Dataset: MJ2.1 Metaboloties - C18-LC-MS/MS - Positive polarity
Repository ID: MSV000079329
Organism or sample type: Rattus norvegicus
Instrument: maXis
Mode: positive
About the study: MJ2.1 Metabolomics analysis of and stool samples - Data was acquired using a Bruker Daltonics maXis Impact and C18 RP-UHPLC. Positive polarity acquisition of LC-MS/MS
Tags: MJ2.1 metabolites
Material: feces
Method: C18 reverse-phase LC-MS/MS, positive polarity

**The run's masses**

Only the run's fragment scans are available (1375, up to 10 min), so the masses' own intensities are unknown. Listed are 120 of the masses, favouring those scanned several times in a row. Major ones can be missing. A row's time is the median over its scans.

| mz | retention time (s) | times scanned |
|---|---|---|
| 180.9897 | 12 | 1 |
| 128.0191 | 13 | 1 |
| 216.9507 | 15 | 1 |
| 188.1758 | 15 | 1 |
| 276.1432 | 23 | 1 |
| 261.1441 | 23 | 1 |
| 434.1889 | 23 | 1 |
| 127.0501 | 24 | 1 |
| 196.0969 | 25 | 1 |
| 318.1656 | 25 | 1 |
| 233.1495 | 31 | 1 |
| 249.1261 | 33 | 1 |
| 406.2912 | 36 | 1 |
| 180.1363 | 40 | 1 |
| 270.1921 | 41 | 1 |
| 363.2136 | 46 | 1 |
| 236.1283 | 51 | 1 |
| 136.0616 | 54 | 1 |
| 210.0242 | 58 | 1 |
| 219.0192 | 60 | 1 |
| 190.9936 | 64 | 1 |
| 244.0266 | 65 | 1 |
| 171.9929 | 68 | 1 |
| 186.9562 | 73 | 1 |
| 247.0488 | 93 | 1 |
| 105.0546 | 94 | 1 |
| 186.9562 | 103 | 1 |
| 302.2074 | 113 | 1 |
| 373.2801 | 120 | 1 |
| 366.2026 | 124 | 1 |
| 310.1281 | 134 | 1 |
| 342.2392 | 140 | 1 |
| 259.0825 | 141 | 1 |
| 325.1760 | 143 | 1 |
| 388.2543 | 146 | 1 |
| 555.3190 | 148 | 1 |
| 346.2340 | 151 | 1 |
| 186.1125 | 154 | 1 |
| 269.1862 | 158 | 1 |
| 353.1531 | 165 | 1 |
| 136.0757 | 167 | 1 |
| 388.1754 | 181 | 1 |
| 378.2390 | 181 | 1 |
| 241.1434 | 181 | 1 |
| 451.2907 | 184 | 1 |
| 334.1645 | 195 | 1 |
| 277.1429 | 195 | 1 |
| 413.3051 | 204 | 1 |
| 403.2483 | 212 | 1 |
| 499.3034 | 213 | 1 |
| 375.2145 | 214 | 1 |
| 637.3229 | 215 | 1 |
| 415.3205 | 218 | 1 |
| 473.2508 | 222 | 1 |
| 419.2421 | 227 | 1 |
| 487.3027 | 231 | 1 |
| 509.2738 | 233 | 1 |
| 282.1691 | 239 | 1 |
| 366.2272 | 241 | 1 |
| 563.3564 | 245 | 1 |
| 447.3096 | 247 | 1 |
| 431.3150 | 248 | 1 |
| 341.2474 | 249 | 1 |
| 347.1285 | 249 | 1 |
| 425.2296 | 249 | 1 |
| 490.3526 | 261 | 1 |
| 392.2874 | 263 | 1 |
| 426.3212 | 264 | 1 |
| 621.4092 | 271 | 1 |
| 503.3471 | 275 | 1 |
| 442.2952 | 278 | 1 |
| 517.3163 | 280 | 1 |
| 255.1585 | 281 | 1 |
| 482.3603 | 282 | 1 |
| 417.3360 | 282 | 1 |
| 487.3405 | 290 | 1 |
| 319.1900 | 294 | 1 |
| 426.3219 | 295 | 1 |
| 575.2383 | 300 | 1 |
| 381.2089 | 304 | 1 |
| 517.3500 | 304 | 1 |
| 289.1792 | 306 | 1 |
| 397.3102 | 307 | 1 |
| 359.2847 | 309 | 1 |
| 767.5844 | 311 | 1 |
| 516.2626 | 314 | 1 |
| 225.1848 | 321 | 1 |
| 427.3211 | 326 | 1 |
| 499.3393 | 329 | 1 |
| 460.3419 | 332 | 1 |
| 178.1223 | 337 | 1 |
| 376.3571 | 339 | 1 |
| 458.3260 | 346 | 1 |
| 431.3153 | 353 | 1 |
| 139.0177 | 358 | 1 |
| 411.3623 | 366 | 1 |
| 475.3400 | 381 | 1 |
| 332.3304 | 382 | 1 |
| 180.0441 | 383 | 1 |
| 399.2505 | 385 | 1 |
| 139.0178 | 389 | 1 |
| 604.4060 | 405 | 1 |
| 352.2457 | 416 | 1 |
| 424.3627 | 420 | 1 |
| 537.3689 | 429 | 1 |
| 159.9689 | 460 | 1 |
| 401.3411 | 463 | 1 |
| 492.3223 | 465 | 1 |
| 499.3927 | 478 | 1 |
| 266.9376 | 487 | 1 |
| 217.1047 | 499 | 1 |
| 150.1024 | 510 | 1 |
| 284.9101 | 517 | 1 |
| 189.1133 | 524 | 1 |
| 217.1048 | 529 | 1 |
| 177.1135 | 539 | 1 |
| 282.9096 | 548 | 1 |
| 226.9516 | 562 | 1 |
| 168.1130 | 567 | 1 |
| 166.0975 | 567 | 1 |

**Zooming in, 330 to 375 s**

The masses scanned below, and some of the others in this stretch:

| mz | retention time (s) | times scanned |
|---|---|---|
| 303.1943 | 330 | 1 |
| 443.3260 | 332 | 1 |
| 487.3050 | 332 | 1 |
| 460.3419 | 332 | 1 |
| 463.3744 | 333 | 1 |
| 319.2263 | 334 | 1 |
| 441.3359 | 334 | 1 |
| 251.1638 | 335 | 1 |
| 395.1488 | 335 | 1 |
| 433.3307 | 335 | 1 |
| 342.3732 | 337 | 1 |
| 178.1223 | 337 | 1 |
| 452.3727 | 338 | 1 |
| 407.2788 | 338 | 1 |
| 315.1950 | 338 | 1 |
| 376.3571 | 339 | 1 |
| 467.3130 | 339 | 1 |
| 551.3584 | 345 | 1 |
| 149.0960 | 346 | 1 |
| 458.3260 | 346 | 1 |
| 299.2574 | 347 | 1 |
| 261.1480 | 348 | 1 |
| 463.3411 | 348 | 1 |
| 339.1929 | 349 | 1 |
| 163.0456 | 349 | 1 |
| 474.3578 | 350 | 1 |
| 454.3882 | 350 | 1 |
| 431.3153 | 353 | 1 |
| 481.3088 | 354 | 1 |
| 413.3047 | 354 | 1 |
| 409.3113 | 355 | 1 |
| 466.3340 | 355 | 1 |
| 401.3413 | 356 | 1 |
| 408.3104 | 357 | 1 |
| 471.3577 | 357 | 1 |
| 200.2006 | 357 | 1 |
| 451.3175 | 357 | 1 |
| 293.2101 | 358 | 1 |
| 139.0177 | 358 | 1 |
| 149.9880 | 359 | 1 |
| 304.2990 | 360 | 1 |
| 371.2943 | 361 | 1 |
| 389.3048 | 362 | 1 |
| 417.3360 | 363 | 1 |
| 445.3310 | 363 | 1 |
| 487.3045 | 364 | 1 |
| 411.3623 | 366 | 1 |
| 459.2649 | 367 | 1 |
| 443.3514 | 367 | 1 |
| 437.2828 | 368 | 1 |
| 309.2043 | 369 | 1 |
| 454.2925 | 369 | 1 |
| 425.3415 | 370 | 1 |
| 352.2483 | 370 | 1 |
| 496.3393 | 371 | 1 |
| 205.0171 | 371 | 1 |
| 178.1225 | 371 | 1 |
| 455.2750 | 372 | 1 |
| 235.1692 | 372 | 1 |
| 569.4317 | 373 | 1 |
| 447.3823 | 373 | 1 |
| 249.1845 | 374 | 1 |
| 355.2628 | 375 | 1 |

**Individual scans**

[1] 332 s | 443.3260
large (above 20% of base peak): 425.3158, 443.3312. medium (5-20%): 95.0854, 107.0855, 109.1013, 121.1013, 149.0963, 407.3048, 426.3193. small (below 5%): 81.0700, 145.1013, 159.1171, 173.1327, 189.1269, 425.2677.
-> Level 4: C27H42N2O3 | [M+H]+.
Peak formulas, by exact mass: m/z 443.3312 precursor | m/z 425.3158 C27H41N2O2+ (loss of H2O) | m/z 407.3048 C27H39N2O+ (loss of 2 H2O) | m/z 149.0963 C10H13O+ | m/z 121.1013 C9H13+ | m/z 109.1013 C8H13+ | m/z 107.0855 C8H11+ | m/z 95.0854 C7H11+ | m/z 81.0700 C6H9+

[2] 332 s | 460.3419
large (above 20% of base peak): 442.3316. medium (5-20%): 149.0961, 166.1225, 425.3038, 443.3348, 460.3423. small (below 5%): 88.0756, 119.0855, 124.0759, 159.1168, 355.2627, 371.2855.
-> Composition C28H46NO4+; not identified further.
Peak formulas, by exact mass: m/z 460.3423 precursor | m/z 442.3316 C28H44NO3+ (loss of H2O) | m/z 425.3038 C28H41O3+ (loss of H2O + NH3) | m/z 166.1225 C10H16NO+ | m/z 149.0961 C10H13O+

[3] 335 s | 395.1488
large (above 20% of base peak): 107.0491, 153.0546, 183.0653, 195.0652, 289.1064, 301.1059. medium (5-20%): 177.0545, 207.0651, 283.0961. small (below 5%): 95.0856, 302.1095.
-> Composition C23H23O6+; not identified further. Class: Diarylheptanoids.
Peak formulas, by exact mass: m/z 301.1059 C17H17O5+ (loss of C6H6O) | m/z 289.1064 C16H17O5+ | m/z 283.0961 C17H15O4+ | m/z 207.0651 C11H11O4+ | m/z 195.0652 C10H11O4+ | m/z 183.0653 C9H11O4+ | m/z 177.0545 C10H9O3+ | m/z 153.0546 C8H9O3+ | m/z 107.0491 C7H7O+

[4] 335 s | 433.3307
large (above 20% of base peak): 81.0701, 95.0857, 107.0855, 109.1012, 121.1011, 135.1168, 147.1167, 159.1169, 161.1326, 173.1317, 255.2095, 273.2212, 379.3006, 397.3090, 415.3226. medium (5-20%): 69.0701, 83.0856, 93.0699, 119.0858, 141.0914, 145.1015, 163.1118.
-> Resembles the [M+H-H2O]+ spectrum of Deoxycholic acid (CC(CCC(=O)O)C1CCC2C3CCC4CC(O)CCC4(C)C3CC(O)C12C, m/z 375.2894); the precursor differs by +C3H6O. (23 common, 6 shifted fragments) That gives C27H45O4+. The formula is firmer than the structure.
Peak formulas, by exact mass: m/z 415.3226 C27H43O3+ (loss of H2O) | m/z 397.3090 C27H41O2+ (loss of 2 H2O) | m/z 379.3006 C27H39O+ (loss of 3 H2O) | m/z 273.2212 C19H29O+ | m/z 173.1317 C13H17+ | m/z 163.1118 C11H15O+ | m/z 161.1326 C12H17+ | m/z 159.1169 C12H15+ | m/z 147.1167 C11H15+ | m/z 145.1015 C11H13+ | m/z 135.1168 C10H15+ | m/z 121.1011 C9H13+ | m/z 119.0858 C9H11+ | m/z 109.1012 C8H13+ | m/z 107.0855 C8H11+ | m/z 95.0857 C7H11+ | m/z 93.0699 C7H9+ | m/z 83.0856 C6H11+ | m/z 81.0701 C6H9+ | m/z 69.0701 C5H9+

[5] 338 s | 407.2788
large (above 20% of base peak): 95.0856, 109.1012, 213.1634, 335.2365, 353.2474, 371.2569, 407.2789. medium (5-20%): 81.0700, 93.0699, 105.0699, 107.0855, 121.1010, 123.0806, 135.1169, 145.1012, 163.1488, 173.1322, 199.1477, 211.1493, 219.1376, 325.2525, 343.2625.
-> Ion C24H39O5+, likely [M+H]+ of C24H38O5; structure open. Class: Steroids and steroid derivatives.
Peak formulas, by exact mass: m/z 407.2789 precursor | m/z 371.2569 C24H35O3+ (loss of 2 H2O) | m/z 353.2474 C24H33O2+ (loss of 3 H2O) | m/z 343.2625 C23H35O2+ (loss of CH2O2 + H2O) | m/z 335.2365 C24H31O+ | m/z 325.2525 C23H33O+ | m/z 219.1376 C14H19O2+ | m/z 213.1634 C16H21+ | m/z 199.1477 C15H19+ | m/z 173.1322 C13H17+ | m/z 163.1488 C12H19+ | m/z 145.1012 C11H13+ | m/z 135.1169 C10H15+ | m/z 123.0806 C8H11O+ | m/z 121.1010 C9H13+ | m/z 109.1012 C8H13+ | m/z 107.0855 C8H11+ | m/z 105.0699 C8H9+ | m/z 95.0856 C7H11+ | m/z 93.0699 C7H9+ | m/z 81.0700 C6H9+

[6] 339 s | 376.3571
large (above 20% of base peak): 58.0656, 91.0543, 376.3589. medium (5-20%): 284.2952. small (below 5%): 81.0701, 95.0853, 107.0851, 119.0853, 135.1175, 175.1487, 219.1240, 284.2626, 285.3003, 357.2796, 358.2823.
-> Ion C25H46NO+, likely [M]+ of C25H46NO; structure open. Class: Benzene and substituted derivatives.
Peak formulas, by exact mass: m/z 376.3589 precursor | m/z 284.2952 C18H38NO+ (loss of C7H8) | m/z 119.0853 C9H11+ | m/z 91.0543 C7H7+ | m/z 58.0656 C3H8N+
Possible structures for C25H46NO [M]+ (probability): C[N+](C)(CCCCCCCCCCCCCCCCO)Cc1ccccc1 (in silico) 0.18 | not listed 0.82

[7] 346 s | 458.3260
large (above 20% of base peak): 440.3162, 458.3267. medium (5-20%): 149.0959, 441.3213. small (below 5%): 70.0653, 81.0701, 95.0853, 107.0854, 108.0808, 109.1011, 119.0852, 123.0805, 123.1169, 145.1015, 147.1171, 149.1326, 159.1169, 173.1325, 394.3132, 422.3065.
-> Composition C28H44NO4+; not identified further.
Peak formulas, by exact mass: m/z 458.3267 precursor | m/z 440.3162 C28H42NO3+ (loss of H2O) | m/z 422.3065 C28H40NO2+ (loss of 2 H2O) | m/z 149.0959 C10H13O+ | m/z 147.1171 C11H15+ | m/z 123.1169 C9H15+ | m/z 109.1011 C8H13+ | m/z 107.0854 C8H11+ | m/z 95.0853 C7H11+ | m/z 81.0701 C6H9+ | m/z 70.0653 C4H8N+

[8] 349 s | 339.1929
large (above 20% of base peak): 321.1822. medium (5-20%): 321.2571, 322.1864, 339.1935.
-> Ion C20H28NaO3+, likely [M+Na]+ of C20H28O3; structure open.
Peak formulas, by exact mass: m/z 339.1935 precursor | m/z 321.1822 C20H26NaO2+ (loss of H2O)
Possible structures for C20H28O3 [M+Na]+ (probability): CC(C)(O)c1ccc2c(c1)CCC1C(C)(C(=O)O)CCCC21C 0.46 | CC(C)c1ccc2c(c1)C(O)CC1C(C)(C(=O)O)CCCC21C 0.10 | not listed 0.44

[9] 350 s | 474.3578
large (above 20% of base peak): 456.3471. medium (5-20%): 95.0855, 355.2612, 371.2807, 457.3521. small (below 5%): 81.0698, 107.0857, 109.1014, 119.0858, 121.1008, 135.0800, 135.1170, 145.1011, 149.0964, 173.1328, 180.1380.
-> Composition C29H48NO4+; not identified further.
Peak formulas, by exact mass: m/z 456.3471 C29H46NO3+ (loss of H2O) | m/z 371.2807 C24H37NO2+• | m/z 149.0964 C10H13O+ | m/z 121.1008 C9H13+ | m/z 119.0858 C9H11+ | m/z 109.1014 C8H13+ | m/z 107.0857 C8H11+ | m/z 95.0855 C7H11+ | m/z 81.0698 C6H9+

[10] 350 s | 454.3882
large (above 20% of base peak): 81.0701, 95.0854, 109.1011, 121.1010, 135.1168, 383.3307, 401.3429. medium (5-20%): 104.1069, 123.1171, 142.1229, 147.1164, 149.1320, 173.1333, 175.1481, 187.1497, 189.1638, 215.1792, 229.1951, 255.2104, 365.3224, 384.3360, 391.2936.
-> Ion C27H52NO4+, likely [M+NH4]+ of C27H48O4; structure open. Class: Steroids and steroid derivatives.
Peak formulas, by exact mass: m/z 401.3429 C27H45O2+ (loss of 2 H2O + NH3) | m/z 383.3307 C27H43O+ | m/z 229.1951 C17H25+ | m/z 215.1792 C16H23+ | m/z 189.1638 C14H21+ | m/z 175.1481 C13H19+ | m/z 173.1333 C13H17+ | m/z 149.1320 C11H17+ | m/z 147.1164 C11H15+ | m/z 135.1168 C10H15+ | m/z 123.1171 C9H15+ | m/z 121.1010 C9H13+ | m/z 109.1011 C8H13+ | m/z 95.0854 C7H11+ | m/z 81.0701 C6H9+

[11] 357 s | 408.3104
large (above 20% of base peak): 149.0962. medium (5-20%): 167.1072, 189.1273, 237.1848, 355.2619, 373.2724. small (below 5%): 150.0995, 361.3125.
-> Composition C24H42NO4+; not identified further.
Peak formulas, by exact mass: m/z 373.2724 C24H37O3+ (loss of H2O + NH3) | m/z 355.2619 C24H35O2+ (loss of 2 H2O + NH3) | m/z 237.1848 C15H25O2+ | m/z 189.1273 C13H17O+ | m/z 167.1072 C10H15O2+ | m/z 149.0962 C10H13O+

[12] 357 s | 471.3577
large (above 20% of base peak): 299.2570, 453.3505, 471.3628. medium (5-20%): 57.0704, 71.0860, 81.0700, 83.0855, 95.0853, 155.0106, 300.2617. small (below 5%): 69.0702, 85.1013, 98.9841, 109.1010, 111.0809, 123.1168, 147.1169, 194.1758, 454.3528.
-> By mass alone: 95.0853 C7H11+, 83.0855 C6H11+, 81.0700 C6H9+, 71.0860 C5H11+, 57.0704 C4H9+. Ranked ion formulas (unconfirmed): C27H52O4P+, score 0.11.

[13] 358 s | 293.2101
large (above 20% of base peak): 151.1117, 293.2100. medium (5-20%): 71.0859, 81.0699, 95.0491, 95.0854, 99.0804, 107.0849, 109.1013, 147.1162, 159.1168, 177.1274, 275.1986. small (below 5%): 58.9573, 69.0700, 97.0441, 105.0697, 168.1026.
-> Composition C18H29O3+; not identified further.
Peak formulas, by exact mass: m/z 293.2100 precursor | m/z 177.1274 C12H17O+ | m/z 159.1168 C12H15+ | m/z 151.1117 C10H15O+ | m/z 147.1162 C11H15+ | m/z 109.1013 C8H13+ | m/z 107.0849 C8H11+ | m/z 105.0697 C8H9+ | m/z 99.0804 C6H11O+ | m/z 95.0854 C7H11+ | m/z 95.0491 C6H7O+ | m/z 81.0699 C6H9+ | m/z 71.0859 C5H11+ | m/z 69.0700 C5H9+
Possible structures for C18H28O3 [M+H]+ (probability): CCCCCc1ccc(C=CCCCCCCC(=O)O)o1 (in silico) 0.12 | not listed 0.88

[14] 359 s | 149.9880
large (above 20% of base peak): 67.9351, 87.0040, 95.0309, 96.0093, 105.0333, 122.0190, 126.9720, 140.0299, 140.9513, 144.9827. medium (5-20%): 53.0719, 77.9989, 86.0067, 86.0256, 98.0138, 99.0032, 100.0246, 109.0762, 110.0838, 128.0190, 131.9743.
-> Likely inorganic or metal-containing ion. This scan alone may not settle the call.

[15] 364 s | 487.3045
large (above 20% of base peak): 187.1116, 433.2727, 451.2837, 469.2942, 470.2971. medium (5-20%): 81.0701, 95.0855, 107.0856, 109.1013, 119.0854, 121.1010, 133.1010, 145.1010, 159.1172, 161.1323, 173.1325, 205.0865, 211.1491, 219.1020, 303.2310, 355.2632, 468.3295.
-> Composition C29H43O6+; not identified further.
Peak formulas, by exact mass: m/z 469.2942 C29H41O5+ (loss of H2O) | m/z 451.2837 C29H39O4+ (loss of 2 H2O) | m/z 433.2727 C29H37O3+ (loss of 3 H2O) | m/z 355.2632 C24H35O2+ | m/z 303.2310 C20H31O2+ | m/z 219.1020 C13H15O3+ | m/z 211.1491 C16H19+ | m/z 205.0865 C12H13O3+ | m/z 187.1116 C13H15O+ | m/z 173.1325 C13H17+ | m/z 161.1323 C12H17+ | m/z 159.1172 C12H15+ | m/z 145.1010 C11H13+ | m/z 133.1010 C10H13+ | m/z 121.1010 C9H13+ | m/z 119.0854 C9H11+ | m/z 109.1013 C8H13+ | m/z 107.0856 C8H11+ | m/z 95.0855 C7H11+ | m/z 81.0701 C6H9+

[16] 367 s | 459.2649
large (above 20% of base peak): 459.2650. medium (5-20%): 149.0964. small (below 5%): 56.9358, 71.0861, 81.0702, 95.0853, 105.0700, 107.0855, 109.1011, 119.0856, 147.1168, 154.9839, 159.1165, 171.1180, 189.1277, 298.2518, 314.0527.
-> By mass alone: 159.1165 C12H15+, 149.0964 C10H13O+, 147.1168 C11H15+, 119.0856 C9H11+, 109.1011 C8H13+, 107.0855 C8H11+, 105.0700 C8H9+, 95.0853 C7H11+, 81.0702 C6H9+, 71.0861 C5H11+. Ranked ion formulas (unconfirmed): C29H35N2O3+, score 0.15.

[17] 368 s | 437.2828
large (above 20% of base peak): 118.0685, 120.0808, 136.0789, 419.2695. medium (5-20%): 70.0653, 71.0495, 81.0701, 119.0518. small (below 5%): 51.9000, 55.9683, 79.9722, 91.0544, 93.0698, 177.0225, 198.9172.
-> Ranked ion formulas (unconfirmed): C24H41N2O3S+, score 0.83. The first would be C24H40N2O3S as [M+H]+. Under C24H41N2O3S+: assigned ions: 136.0789 C5H14NOS+, 120.0808 C8H10N+, 119.0518 C5H11OS+, 118.0685 C5H12NS+, 93.0698 C7H9+, 91.0544 C7H7+, 81.0701 C6H9+, 71.0495 C4H7O+, 70.0653 C4H8N+.

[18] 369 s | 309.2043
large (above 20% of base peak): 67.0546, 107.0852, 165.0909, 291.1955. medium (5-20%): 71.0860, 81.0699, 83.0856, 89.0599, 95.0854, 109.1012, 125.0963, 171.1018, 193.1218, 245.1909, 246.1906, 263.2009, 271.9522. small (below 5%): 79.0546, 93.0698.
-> Composition C18H29O4+; not identified further.
Peak formulas, by exact mass: m/z 291.1955 C18H27O3+ (loss of H2O) | m/z 263.2009 C17H27O2+ (loss of CH2O2) | m/z 245.1909 C17H25O+ (loss of CH2O2 + H2O) | m/z 193.1218 C12H17O2+ | m/z 171.1018 C9H15O3+ | m/z 165.0909 C10H13O2+ | m/z 125.0963 C8H13O+ | m/z 109.1012 C8H13+ | m/z 107.0852 C8H11+ | m/z 95.0854 C7H11+ | m/z 93.0698 C7H9+ | m/z 83.0856 C6H11+ | m/z 81.0699 C6H9+ | m/z 79.0546 C6H7+ | m/z 71.0860 C5H11+ | m/z 67.0546 C5H7+

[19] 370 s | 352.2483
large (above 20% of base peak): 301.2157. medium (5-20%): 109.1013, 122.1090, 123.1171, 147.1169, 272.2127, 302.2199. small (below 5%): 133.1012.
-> Ion formula probably C20H34NO4+.

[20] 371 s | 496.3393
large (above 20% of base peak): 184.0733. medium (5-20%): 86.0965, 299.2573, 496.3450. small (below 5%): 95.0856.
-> Composition C24H51NO7P+; not identified further. Class: Glycerophospholipids.
Peak formulas, by exact mass: m/z 496.3450 precursor | m/z 299.2573 C18H35O3+ | m/z 184.0733 C5H15NO4P+ | m/z 95.0856 C7H11+ | m/z 86.0965 C5H12N+

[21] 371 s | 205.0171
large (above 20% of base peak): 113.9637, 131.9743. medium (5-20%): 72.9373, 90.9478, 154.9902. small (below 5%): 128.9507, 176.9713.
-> Likely inorganic or metal-containing ion.

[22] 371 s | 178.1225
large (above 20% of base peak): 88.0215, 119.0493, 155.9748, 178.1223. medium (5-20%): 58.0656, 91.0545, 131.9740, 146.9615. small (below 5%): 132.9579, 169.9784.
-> Composition C11H16NO+; not identified further.

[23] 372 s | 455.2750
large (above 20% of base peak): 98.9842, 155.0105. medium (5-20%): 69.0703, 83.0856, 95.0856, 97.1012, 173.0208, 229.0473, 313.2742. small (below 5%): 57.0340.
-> Ion C21H44O8P+, likely [M+H]+ of C21H43O8P; structure open. Class: Glycerophospholipids.
Peak formulas, by exact mass: m/z 313.2742 C19H37O3+ | m/z 229.0473 C6H14O7P+ | m/z 173.0208 C3H10O6P+ | m/z 155.0105 C3H8O5P+ | m/z 98.9842 H4O4P+ | m/z 97.1012 C7H13+ | m/z 95.0856 C7H11+ | m/z 83.0856 C6H11+ | m/z 69.0703 C5H9+ | m/z 57.0340 C3H5O+

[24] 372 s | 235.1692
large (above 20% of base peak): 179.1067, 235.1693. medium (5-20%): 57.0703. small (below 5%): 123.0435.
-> [M+H]+ of C15H22O2, probably 3,5-Ditert-butyl-4-hydroxybenzaldehyde, CC(C)(C)c1cc(C=O)cc(C(C)(C)C)c1O.
Peak formulas, by exact mass: m/z 235.1693 precursor | m/z 179.1067 C11H15O2+ (piece *c1cc(C=O)cc(C(C)(C)C)c1O) | m/z 57.0703 C4H9+ (piece *C(C)(C)C)
Possible structures for C15H22O2 [M+H]+ (probability): 3,5-Ditert-butyl-4-hydroxybenzaldehyde, CC(C)(C)c1cc(C=O)cc(C(C)(C)C)c1O 0.79 | 3,5-Di-tert-butylsalicylaldehyde, CC(C)(C)c1cc(C=O)c(O)c(C(C)(C)C)c1 0.06 | not listed 0.15

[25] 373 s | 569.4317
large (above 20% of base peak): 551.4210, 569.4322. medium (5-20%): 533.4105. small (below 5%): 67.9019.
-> Composition C35H57N2O4+; not identified further.
Peak formulas, by exact mass: m/z 569.4322 precursor | m/z 551.4210 C35H55N2O3+ (loss of H2O) | m/z 533.4105 C35H53N2O2+ (loss of 2 H2O)

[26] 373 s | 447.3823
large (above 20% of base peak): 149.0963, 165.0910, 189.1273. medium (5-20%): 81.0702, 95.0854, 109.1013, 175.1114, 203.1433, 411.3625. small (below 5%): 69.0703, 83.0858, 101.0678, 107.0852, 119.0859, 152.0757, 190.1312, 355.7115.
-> Composition C29H51O3+; not identified further. Class: Prenol lipids.
Peak formulas, by exact mass: m/z 411.3625 C29H47O+ (loss of 2 H2O) | m/z 203.1433 C14H19O+ | m/z 189.1273 C13H17O+ | m/z 175.1114 C12H15O+ | m/z 165.0910 C10H13O2+ | m/z 149.0963 C10H13O+ | m/z 119.0859 C9H11+ | m/z 109.1013 C8H13+ | m/z 95.0854 C7H11+ | m/z 81.0702 C6H9+ | m/z 69.0703 C5H9+

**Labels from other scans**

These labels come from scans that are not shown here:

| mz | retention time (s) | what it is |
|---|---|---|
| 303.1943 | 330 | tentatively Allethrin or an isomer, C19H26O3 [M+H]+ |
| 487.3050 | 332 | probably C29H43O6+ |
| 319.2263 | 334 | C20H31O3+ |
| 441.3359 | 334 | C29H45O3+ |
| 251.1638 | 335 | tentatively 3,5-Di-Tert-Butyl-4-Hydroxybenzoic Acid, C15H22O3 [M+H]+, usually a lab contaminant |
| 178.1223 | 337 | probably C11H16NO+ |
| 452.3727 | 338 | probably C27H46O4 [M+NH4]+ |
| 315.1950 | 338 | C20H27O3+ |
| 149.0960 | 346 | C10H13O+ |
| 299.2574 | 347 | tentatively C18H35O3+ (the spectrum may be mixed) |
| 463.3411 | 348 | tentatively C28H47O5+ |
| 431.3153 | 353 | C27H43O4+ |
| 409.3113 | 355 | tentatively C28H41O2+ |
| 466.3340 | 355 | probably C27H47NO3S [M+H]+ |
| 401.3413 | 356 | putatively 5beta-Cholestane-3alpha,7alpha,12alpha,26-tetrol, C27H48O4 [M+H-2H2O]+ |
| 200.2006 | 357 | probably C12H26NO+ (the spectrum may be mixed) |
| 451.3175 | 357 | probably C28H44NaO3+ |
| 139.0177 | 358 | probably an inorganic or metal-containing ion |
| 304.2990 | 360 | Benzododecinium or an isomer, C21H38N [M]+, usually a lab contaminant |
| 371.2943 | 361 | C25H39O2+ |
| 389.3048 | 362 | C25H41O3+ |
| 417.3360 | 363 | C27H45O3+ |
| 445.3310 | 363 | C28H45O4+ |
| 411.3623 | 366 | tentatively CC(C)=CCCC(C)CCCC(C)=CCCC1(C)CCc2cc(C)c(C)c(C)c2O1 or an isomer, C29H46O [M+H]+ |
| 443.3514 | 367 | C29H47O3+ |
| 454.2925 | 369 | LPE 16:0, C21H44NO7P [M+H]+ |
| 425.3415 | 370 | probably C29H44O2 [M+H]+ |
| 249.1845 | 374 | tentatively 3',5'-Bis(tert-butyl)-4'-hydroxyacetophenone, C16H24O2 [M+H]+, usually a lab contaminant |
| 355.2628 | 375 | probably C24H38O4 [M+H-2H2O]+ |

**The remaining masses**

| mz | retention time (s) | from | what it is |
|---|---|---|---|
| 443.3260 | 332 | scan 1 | probably C27H42N2O3 [M+H]+ |
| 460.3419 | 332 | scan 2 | C28H46NO4+ |
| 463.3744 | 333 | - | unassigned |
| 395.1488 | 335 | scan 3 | C23H23O6+ |
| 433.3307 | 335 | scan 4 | C27H45O4+ |
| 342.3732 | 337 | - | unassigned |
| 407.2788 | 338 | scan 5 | probably C24H38O5 [M+H]+ |
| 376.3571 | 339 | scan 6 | probably C25H46NO [M]+ |
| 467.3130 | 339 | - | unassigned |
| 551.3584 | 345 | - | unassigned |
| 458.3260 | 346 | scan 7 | C28H44NO4+ |
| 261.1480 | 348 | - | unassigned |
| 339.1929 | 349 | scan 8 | probably C20H28O3 [M+Na]+ |
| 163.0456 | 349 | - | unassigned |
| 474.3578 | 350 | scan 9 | C29H48NO4+ |
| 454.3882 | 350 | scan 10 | probably C27H48O4 [M+NH4]+ |
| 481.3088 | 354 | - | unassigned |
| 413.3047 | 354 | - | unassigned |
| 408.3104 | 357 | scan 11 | C24H42NO4+ |
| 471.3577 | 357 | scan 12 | unassigned |
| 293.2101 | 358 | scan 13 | C18H29O3+ |
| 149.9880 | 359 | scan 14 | probably an inorganic or metal-containing ion |
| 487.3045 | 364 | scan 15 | C29H43O6+ |
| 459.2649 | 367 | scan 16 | unassigned |
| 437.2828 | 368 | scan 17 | unassigned |
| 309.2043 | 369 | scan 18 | C18H29O4+ |
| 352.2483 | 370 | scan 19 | tentatively C20H34NO4+ |
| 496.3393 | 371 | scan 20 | C24H51NO7P+ |
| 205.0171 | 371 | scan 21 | probably an inorganic or metal-containing ion |
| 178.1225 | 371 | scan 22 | probably C11H16NO+ |
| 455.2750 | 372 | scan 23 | probably C21H43O8P [M+H]+ |
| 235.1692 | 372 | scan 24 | likely 3,5-Ditert-butyl-4-hydroxybenzaldehyde, C15H22O2 [M+H]+, usually a lab contaminant |
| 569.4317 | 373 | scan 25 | C35H57N2O4+ |
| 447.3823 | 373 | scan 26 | C29H51O3+ |